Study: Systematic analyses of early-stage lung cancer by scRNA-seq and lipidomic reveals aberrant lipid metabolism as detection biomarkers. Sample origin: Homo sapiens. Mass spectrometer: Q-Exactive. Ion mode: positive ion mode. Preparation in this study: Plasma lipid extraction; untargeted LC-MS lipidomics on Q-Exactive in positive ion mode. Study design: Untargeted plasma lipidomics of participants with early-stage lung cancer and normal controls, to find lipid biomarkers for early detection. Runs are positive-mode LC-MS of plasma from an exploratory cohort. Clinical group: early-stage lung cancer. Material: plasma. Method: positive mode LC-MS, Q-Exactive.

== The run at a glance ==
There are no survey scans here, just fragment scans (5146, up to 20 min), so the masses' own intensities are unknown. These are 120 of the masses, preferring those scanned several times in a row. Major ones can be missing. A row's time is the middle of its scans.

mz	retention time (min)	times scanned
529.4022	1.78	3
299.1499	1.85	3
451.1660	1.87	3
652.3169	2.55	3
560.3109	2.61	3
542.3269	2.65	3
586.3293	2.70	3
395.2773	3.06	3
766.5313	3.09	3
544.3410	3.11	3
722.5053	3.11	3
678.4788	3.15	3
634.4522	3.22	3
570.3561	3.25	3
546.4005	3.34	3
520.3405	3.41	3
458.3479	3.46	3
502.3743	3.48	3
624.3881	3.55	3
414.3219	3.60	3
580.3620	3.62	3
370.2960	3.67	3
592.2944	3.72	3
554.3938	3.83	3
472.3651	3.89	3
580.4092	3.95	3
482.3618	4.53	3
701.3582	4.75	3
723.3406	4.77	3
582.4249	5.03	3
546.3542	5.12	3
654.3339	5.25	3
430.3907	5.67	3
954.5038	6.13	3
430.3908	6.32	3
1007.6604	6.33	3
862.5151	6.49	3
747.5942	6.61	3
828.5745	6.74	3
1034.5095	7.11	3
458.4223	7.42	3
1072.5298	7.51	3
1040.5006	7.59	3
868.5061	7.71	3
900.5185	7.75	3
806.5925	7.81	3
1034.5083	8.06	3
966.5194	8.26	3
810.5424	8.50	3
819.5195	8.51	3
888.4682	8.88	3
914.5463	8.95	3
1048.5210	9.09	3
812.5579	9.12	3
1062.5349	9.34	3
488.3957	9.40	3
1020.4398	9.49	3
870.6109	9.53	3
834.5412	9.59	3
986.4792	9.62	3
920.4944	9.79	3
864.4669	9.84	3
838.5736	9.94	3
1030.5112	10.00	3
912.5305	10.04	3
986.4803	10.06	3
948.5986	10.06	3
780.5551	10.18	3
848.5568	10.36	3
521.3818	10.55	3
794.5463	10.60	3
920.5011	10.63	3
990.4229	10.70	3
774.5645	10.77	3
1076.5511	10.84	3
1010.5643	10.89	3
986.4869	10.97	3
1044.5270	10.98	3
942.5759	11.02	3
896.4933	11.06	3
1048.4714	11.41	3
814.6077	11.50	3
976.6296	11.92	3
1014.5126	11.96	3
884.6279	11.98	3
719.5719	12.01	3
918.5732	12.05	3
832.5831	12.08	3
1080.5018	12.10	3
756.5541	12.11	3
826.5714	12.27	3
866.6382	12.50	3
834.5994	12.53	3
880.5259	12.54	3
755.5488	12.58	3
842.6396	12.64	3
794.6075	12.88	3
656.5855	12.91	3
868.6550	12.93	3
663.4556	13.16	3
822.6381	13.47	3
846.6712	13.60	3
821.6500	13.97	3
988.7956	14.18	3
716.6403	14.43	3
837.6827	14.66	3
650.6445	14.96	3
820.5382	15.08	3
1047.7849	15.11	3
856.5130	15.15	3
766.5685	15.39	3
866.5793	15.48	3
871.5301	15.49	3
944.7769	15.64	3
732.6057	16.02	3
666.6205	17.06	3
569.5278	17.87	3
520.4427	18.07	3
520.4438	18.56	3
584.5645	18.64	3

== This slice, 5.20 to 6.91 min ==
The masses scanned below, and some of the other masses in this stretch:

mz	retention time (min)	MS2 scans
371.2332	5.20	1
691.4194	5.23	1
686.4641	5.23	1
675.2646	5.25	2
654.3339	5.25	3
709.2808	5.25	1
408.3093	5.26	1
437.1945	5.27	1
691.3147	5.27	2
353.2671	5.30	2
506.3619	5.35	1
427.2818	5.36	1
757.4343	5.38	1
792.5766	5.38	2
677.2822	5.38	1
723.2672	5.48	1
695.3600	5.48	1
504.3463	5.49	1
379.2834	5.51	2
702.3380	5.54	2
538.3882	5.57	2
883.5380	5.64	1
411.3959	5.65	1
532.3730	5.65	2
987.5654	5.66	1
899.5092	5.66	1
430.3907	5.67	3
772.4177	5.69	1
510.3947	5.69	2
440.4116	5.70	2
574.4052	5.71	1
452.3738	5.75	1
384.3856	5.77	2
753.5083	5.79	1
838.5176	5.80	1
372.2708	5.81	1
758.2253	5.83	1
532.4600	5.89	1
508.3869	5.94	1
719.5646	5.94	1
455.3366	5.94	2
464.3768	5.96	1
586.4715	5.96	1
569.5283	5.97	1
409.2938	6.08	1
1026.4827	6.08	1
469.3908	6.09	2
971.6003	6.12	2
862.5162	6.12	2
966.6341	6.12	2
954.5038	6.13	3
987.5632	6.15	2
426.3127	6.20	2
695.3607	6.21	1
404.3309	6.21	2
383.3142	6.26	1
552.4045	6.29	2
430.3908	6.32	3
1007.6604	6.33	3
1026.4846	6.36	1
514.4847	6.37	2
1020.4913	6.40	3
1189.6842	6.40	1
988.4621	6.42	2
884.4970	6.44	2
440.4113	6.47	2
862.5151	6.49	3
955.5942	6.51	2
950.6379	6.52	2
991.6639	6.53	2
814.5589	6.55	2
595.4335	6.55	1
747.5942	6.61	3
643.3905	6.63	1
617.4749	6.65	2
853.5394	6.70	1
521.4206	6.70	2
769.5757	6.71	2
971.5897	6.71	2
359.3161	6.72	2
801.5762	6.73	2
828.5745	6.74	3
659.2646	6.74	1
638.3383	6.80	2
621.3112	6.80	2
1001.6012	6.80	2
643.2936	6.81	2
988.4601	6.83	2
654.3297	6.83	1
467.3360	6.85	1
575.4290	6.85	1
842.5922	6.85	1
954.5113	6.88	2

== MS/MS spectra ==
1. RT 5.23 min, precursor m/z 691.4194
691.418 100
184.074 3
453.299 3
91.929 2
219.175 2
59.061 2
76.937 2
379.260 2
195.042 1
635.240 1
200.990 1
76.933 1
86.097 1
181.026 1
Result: By mass alone: 86.097 C5H12N+, 59.061 C2H7N2+.

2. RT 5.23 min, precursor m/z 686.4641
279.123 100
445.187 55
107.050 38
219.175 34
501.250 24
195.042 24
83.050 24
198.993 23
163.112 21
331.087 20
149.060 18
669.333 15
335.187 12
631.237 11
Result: C40H64NO8+; most likely C40H60O8 as [M+NH4]+. No structure assigned. Class: Benzene and substituted derivatives.
Annotated peaks:
m/z 501.250 C28H37O8+
m/z 445.187 C24H29O8+
m/z 335.187 C19H27O5+
m/z 279.123 C15H19O5+
m/z 219.175 C15H23O+
m/z 163.112 C11H15O+
m/z 149.060 C9H9O2+
m/z 107.050 C7H7O+
m/z 83.050 C5H7O+
Chance of each structure for C40H60O8 [M+NH4]+:
CC(C)(C)c1cc(CCC(=O)OCC2(COC(=O)CCc3cc(C(C)(C)C)c(O)c(C(C)(C)C)c3)COCOC2)cc(C(C)(C)C)c1O (in silico) (0.19)
CC(COC=O)(COC(=O)CCc1cc(C(C)(C)C)c(O)c(C(C)(C)C)c1)COC(=O)CCc1cc(C(C)(C)C)c(O)c(C(C)(C)C)c1 (0.05)
not listed (0.76)

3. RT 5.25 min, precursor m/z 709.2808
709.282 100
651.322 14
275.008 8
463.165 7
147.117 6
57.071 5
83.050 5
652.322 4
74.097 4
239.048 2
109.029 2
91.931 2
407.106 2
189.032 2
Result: By mass alone: 74.097 C4H12N+, 57.071 C4H9+.

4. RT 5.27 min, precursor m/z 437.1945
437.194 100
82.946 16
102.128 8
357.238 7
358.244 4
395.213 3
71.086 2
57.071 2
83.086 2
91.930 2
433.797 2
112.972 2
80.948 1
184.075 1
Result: Mass differences fit SO3 to 357.238. By mass alone: 102.128 C6H16N+, 83.086 C6H11+, 71.086 C5H11+, 57.071 C4H9+.

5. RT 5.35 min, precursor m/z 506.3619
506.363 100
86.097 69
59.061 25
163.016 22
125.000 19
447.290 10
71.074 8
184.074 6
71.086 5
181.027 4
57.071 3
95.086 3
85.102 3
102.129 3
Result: Tentative composition C26H53NO6P+. Class: Glycerophospholipids. A better scan would help confirm this.
Annotated peaks:
m/z 506.363 C26H53NO6P+ precursor
m/z 447.290 C23H44O6P+ (C3H9N lost)
m/z 181.027 C5H10O5P+
m/z 163.016 C5H8O4P+
m/z 125.000 C2H6O4P+
m/z 102.129 C6H16N+
m/z 95.086 C7H11+
m/z 86.097 C5H12N+
m/z 85.102 C6H13+
m/z 71.086 C5H11+
m/z 57.071 C4H9+

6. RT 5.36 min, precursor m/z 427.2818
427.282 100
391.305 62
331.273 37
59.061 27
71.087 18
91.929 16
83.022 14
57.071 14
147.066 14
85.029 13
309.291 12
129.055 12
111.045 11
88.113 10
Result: Mass differences fit HCl to 391.305. By mass alone: 88.113 C5H14N+, 85.029 C4H5O2+, 71.087 C5H11+, 59.061 C2H7N2+, 57.071 C4H9+.

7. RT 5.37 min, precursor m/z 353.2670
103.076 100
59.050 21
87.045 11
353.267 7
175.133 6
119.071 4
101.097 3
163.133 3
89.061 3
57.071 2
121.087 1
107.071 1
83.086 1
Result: Formula candidates: C21H37O4+, score 0.48. By mass alone: 87.045 C4H7O2+, 59.050 C3H7O+.

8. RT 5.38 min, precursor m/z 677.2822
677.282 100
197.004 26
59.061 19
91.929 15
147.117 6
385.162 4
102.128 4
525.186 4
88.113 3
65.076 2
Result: By mass alone: 102.128 C6H16N+, 88.113 C5H14N+, 59.061 C2H7N2+.

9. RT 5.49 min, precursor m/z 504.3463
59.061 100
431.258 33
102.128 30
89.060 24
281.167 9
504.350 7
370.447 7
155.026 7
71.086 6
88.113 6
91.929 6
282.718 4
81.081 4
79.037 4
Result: By mass alone: 102.128 C6H16N+, 89.060 C4H9O2+, 88.113 C5H14N+, 71.086 C5H11+, 59.061 C2H7N2+. Often a marker: 89.060 (polyethylene glycol unit); isomers are possible.

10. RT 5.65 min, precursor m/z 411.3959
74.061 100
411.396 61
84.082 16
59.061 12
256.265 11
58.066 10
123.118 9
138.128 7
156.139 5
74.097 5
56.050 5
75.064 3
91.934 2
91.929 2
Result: C25H51N2O2+; most likely C25H50N2O2 as [M+H]+. No structure assigned.
Annotated peaks:
m/z 411.396 C25H51N2O2+ precursor
m/z 256.265 C16H34NO+
m/z 156.139 C9H18NO+
m/z 138.128 C9H16N+
m/z 123.118 C9H15+
m/z 84.082 C5H10N+
m/z 74.097 C4H12N+
m/z 74.061 C3H8NO+
m/z 59.061 C2H7N2+
m/z 58.066 C3H8N+
m/z 56.050 C3H6N+
Chance of each structure for C25H50N2O2 [M+H]+:
CCCCCCCCCCCCCCCC(=O)NC1CC(C)(C)N(O)C(C)(C)C1 (0.50)
CCCCCCCCCCCC(=O)N(CCCC)C1CC(C)(C)N(O)C(C)(C)C1 (0.07)
not listed (0.43)

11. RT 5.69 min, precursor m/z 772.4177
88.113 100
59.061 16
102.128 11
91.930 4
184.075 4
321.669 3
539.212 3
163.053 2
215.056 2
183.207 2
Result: By mass alone: 102.128 C6H16N+, 88.113 C5H14N+, 59.061 C2H7N2+.

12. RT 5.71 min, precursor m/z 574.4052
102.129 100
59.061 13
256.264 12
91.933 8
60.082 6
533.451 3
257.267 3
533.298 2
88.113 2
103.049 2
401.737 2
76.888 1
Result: By mass alone: 102.129 C6H16N+, 60.082 C3H10N+, 59.061 C2H7N2+.

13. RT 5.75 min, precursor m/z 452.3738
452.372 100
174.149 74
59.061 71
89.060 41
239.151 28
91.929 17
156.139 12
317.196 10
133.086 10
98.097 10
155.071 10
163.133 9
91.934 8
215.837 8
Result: Tentative composition C25H51NNaO4+. This ion alone may not settle the call.
Annotated peaks:
m/z 452.372 C25H51NNaO4+ precursor
m/z 174.149 C9H20NO2+
m/z 163.133 C8H19O3+
m/z 156.139 C9H18NO+
m/z 155.071 C8H11O3+
m/z 98.097 C6H12N+

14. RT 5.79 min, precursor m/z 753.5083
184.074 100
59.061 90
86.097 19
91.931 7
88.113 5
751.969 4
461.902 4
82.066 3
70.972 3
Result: By mass alone: 86.097 C5H12N+, 59.061 C2H7N2+.

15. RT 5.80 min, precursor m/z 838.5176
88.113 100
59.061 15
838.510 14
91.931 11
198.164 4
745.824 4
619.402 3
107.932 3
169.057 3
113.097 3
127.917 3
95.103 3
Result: By mass alone: 88.113 C5H14N+, 59.061 C2H7N2+.

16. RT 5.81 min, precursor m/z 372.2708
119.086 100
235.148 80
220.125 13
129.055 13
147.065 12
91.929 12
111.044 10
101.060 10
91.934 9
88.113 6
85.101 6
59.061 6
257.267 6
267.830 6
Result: Formula candidates: C27H34N+, score 0.64. Under C27H34N+: fragments: 235.148 C18H19+, 119.086 C9H11+, 88.113 C5H14N+, 85.101 C6H13+.

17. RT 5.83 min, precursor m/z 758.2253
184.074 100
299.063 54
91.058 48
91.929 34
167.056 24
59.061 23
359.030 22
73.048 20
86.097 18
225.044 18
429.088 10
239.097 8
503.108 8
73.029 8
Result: Likely siloxane background ion.

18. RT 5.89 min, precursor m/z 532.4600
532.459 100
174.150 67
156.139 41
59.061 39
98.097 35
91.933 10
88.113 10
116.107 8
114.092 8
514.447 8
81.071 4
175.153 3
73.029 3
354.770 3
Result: By mass alone: 98.097 C6H12N+, 88.113 C5H14N+, 81.071 C6H9+, 59.061 C2H7N2+.

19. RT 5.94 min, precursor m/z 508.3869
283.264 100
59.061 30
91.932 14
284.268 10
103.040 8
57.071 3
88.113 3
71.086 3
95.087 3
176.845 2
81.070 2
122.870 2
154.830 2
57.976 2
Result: Likely CCCCCCCCCCCCCCCC(=O)OCCOCCOCCOCCOCC(=O)O or a close isomer (C26H50O8, [M+NH4]+).
Annotated peaks:
m/z 283.264 C18H35O2+
m/z 103.040 C4H7O3+

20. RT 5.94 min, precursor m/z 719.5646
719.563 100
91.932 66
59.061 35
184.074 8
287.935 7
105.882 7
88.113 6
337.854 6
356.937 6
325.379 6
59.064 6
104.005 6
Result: By mass alone: 88.113 C5H14N+, 59.061 C2H7N2+.

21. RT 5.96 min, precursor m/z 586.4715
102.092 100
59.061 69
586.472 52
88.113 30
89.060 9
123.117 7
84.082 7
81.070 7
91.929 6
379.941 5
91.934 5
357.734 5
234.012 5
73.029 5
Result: By mass alone: 123.117 C9H15+, 89.060 C4H9O2+, 88.113 C5H14N+, 84.082 C5H10N+, 81.070 C6H9+, 59.061 C2H7N2+.

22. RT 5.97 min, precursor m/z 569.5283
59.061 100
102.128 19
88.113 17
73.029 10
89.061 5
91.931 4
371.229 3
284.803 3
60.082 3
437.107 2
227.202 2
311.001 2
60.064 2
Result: Tentative composition C34H69N2O4+. This ion alone may not settle the call.
Annotated peaks:
m/z 102.128 C6H16N+
m/z 88.113 C5H14N+
m/z 73.029 C3H5O2+
m/z 59.061 C2H7N2+

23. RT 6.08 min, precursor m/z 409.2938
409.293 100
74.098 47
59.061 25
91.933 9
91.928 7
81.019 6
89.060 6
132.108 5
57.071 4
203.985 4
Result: By mass alone: 89.060 C4H9O2+, 74.098 C4H12N+, 59.061 C2H7N2+, 57.071 C4H9+.

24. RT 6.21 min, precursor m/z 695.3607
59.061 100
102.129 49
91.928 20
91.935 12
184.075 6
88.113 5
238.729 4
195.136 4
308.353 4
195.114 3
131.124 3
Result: By mass alone: 102.129 C6H16N+, 59.061 C2H7N2+.

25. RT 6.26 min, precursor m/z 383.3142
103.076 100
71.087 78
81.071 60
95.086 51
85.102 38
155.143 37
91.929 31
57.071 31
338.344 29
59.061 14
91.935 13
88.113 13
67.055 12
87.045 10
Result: By mass alone: 95.086 C7H11+, 88.113 C5H14N+, 87.045 C4H7O2+, 85.102 C6H13+, 81.071 C6H9+, 71.087 C5H11+, 67.055 C5H7+, 59.061 C2H7N2+, 57.071 C4H9+.

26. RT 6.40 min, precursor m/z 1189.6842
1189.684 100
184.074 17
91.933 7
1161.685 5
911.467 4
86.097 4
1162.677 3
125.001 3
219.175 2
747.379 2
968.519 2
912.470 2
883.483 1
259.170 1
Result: Mass differences fit HCN to 1162.677. By mass alone: 86.097 C5H12N+.

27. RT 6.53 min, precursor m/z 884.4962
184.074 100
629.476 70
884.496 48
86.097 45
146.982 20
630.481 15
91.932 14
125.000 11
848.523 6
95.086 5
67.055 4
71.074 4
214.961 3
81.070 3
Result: By mass alone: 95.086 C7H11+, 86.097 C5H12N+.

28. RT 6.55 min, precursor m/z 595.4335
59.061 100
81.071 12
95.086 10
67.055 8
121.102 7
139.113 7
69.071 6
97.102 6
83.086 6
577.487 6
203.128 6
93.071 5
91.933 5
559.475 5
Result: Formula candidates: C33H59N2O7+, score 0.15. By mass alone: 121.102 C9H13+, 97.102 C7H13+, 95.086 C7H11+, 93.071 C7H9+, 83.086 C6H11+, 81.071 C6H9+, 69.071 C5H9+, 67.055 C5H7+, 59.061 C2H7N2+.

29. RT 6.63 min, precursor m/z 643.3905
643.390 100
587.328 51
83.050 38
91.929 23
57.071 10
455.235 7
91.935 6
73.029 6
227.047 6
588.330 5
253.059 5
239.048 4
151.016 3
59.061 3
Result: Mass differences fit C4H8 to 587.328. By mass alone: 73.029 C3H5O2+, 59.061 C2H7N2+, 57.071 C4H9+.

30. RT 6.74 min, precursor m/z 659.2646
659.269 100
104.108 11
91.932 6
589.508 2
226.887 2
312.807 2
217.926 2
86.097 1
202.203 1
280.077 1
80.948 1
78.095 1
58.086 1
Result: By mass alone: 104.108 C5H14NO+, 86.097 C5H12N+. Often a marker: 104.108 (choline); isomers are possible.

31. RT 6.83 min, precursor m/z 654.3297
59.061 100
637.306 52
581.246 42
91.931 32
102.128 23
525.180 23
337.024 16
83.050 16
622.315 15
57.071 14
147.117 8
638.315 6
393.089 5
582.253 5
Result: Tentative composition C33H54NO8P2+. A better scan would help confirm this.
Annotated peaks:
m/z 637.306 C33H51O8P2+ (NH3 lost)
m/z 622.315 C32H50NO7P2+ (CH4O lost)
m/z 581.246 C29H43O8P2+ (C4H11N lost)
m/z 525.180 C25H35O8P2+
m/z 393.089 C15H23O8P2+
m/z 147.117 C11H15+
m/z 83.050 C5H7O+
m/z 57.071 C4H9+

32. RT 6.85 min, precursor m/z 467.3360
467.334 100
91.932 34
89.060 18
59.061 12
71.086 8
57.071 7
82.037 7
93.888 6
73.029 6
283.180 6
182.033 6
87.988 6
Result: By mass alone: 89.060 C4H9O2+, 73.029 C3H5O2+, 71.086 C5H11+, 59.061 C2H7N2+, 57.071 C4H9+. Often a marker: 89.060 (polyethylene glycol unit); isomers are possible.

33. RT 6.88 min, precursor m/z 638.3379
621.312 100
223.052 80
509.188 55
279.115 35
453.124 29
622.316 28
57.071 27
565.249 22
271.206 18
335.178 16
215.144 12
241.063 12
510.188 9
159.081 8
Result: [M+NH4]+ of C33H50O7P2; best candidate, uncertain: CC(C)(C)c1ccc(OP2OCC3(CO2)COP(=O)(Oc2ccc(C(C)(C)C)cc2C(C)(C)C)OC3)c(C(C)(C)C)c1.
Annotated peaks:
m/z 621.312 C33H51O7P2+ (NH3 lost)
m/z 565.249 C29H43O7P2+ (C4H11N lost)
m/z 509.188 C25H35O7P2+
m/z 453.124 C21H27O7P2+
m/z 271.206 C19H27O+
m/z 241.063 C11H14O4P+
m/z 215.144 C15H19O+
m/z 159.081 C11H11O+
m/z 57.071 C4H9+
Chance of each structure for C33H50O7P2 [M+NH4]+:
CC(C)(C)c1ccc(OP2OCC3(CO2)COP(=O)(Oc2ccc(C(C)(C)C)cc2C(C)(C)C)OC3)c(C(C)(C)C)c1 (0.55)
not listed (0.45)

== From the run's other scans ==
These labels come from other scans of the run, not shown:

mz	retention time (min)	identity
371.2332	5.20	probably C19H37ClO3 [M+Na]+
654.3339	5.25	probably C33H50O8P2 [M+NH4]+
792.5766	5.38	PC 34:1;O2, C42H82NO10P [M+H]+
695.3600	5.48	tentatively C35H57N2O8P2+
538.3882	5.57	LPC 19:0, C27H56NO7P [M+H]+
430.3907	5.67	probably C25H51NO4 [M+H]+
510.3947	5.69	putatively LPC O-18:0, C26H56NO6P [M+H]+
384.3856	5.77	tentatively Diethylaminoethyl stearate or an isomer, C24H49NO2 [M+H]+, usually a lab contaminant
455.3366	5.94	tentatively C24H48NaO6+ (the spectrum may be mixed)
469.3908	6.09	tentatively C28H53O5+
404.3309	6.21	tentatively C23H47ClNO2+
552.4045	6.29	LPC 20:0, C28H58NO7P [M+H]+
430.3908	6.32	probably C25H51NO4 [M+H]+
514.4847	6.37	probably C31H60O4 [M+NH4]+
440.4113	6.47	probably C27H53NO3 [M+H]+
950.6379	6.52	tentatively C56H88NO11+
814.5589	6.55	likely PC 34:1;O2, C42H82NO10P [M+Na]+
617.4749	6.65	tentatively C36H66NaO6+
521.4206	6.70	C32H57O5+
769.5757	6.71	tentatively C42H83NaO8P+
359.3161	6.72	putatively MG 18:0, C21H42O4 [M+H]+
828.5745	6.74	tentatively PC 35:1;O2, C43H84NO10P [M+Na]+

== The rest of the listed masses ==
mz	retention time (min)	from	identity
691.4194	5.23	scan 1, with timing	probably [M+Na]+ of the molecule that gives 686.4641 (C40H60O8)
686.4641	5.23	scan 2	probably C40H60O8 [M+NH4]+
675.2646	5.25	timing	probably [M+K]+ of the molecule that gives 654.3339 (C33H50O8P2)
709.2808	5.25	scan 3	unknown
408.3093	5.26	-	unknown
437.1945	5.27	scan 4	unknown
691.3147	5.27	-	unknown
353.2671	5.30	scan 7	unknown
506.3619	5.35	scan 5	tentatively C26H53NO6P+
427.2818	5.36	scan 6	unknown
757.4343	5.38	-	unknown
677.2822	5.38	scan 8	unknown
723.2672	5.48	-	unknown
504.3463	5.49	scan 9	unknown
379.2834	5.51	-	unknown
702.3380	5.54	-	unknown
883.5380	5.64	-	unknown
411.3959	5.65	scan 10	probably C25H50N2O2 [M+H]+
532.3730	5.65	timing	probably [M+Na]+ of the molecule that gives 510.3947 (putatively LPC O-18:0)
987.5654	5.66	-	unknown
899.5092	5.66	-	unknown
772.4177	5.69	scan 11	unknown
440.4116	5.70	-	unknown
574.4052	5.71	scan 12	unknown
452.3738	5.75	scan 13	tentatively C25H51NNaO4+
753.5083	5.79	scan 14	unknown
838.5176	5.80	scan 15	unknown
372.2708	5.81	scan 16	unknown
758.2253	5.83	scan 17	probably a siloxane background ion
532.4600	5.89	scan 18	unknown
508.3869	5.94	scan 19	likely CCCCCCCCCCCCCCCC(=O)OCCOCCOCCOCCOCC(=O)O or an isomer, C26H50O8 [M+NH4]+, usually a lab contaminant
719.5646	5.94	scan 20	unknown
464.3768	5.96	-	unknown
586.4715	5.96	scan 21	unknown
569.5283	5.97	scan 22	tentatively C34H69N2O4+
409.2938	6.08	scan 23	unknown
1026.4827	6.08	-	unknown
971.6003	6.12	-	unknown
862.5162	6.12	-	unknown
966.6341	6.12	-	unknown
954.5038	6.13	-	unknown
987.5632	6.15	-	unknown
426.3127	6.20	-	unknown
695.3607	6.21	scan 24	unknown
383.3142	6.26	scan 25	unknown
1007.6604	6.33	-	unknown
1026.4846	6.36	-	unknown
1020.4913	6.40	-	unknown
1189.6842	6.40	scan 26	unknown
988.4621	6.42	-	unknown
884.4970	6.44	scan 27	unknown
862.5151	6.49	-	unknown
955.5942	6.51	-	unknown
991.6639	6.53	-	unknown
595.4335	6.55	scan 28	unknown
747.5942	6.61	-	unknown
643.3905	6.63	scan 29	unknown
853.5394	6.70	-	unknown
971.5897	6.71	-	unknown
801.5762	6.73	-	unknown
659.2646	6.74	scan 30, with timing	probably [M+K]+ of the molecule that gives 638.3383 (C33H50O7P2), usually a lab contaminant
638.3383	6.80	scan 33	tentatively CC(C)(C)c1ccc(OP2OCC3(CO2)COP(=O)(Oc2ccc(C(C)(C)C)cc2C(C)(C)C)OC3)c(C(C)(C)C)c1, C33H50O7P2 [M+NH4]+, usually a lab contaminant
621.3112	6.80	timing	probably [M+H]+ of the molecule that gives 638.3383 (C33H50O7P2), usually a lab contaminant
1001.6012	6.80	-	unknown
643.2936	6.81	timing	probably [M+Na]+ of the molecule that gives 638.3383 (C33H50O7P2), usually a lab contaminant
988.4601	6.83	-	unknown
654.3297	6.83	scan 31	tentatively C33H54NO8P2+
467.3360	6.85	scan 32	unknown
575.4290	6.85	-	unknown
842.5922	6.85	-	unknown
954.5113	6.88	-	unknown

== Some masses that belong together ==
- At 5.23 min, 2 masses probably come from one molecule, C40H60O8: 686.4641 [M+NH4]+ and 691.4194 [M+Na]+.
- At 5.25 min, 2 masses probably come from one molecule, C33H50O8P2: 654.3339 [M+NH4]+ and 675.2646 [M+K]+.
- At 5.69 min, 2 masses probably come from one molecule, putatively LPC O-18:0 (C26H56NO6P): 510.3947 [M+H]+ and 532.3730 [M+Na]+.
- At 6.80 min, 4 masses probably come from one molecule, tentatively CC(C)(C)c1ccc(OP2OCC3(CO2)COP(=O)(Oc2ccc(C(C)(C)C)cc2C(C)(C)C)OC3)c(C(C)(C)C)c1 (C33H50O7P2), usually a lab contaminant: 638.3383 [M+NH4]+, 621.3112 [M+H]+, 643.2936 [M+Na]+ and 659.2646 [M+K]+.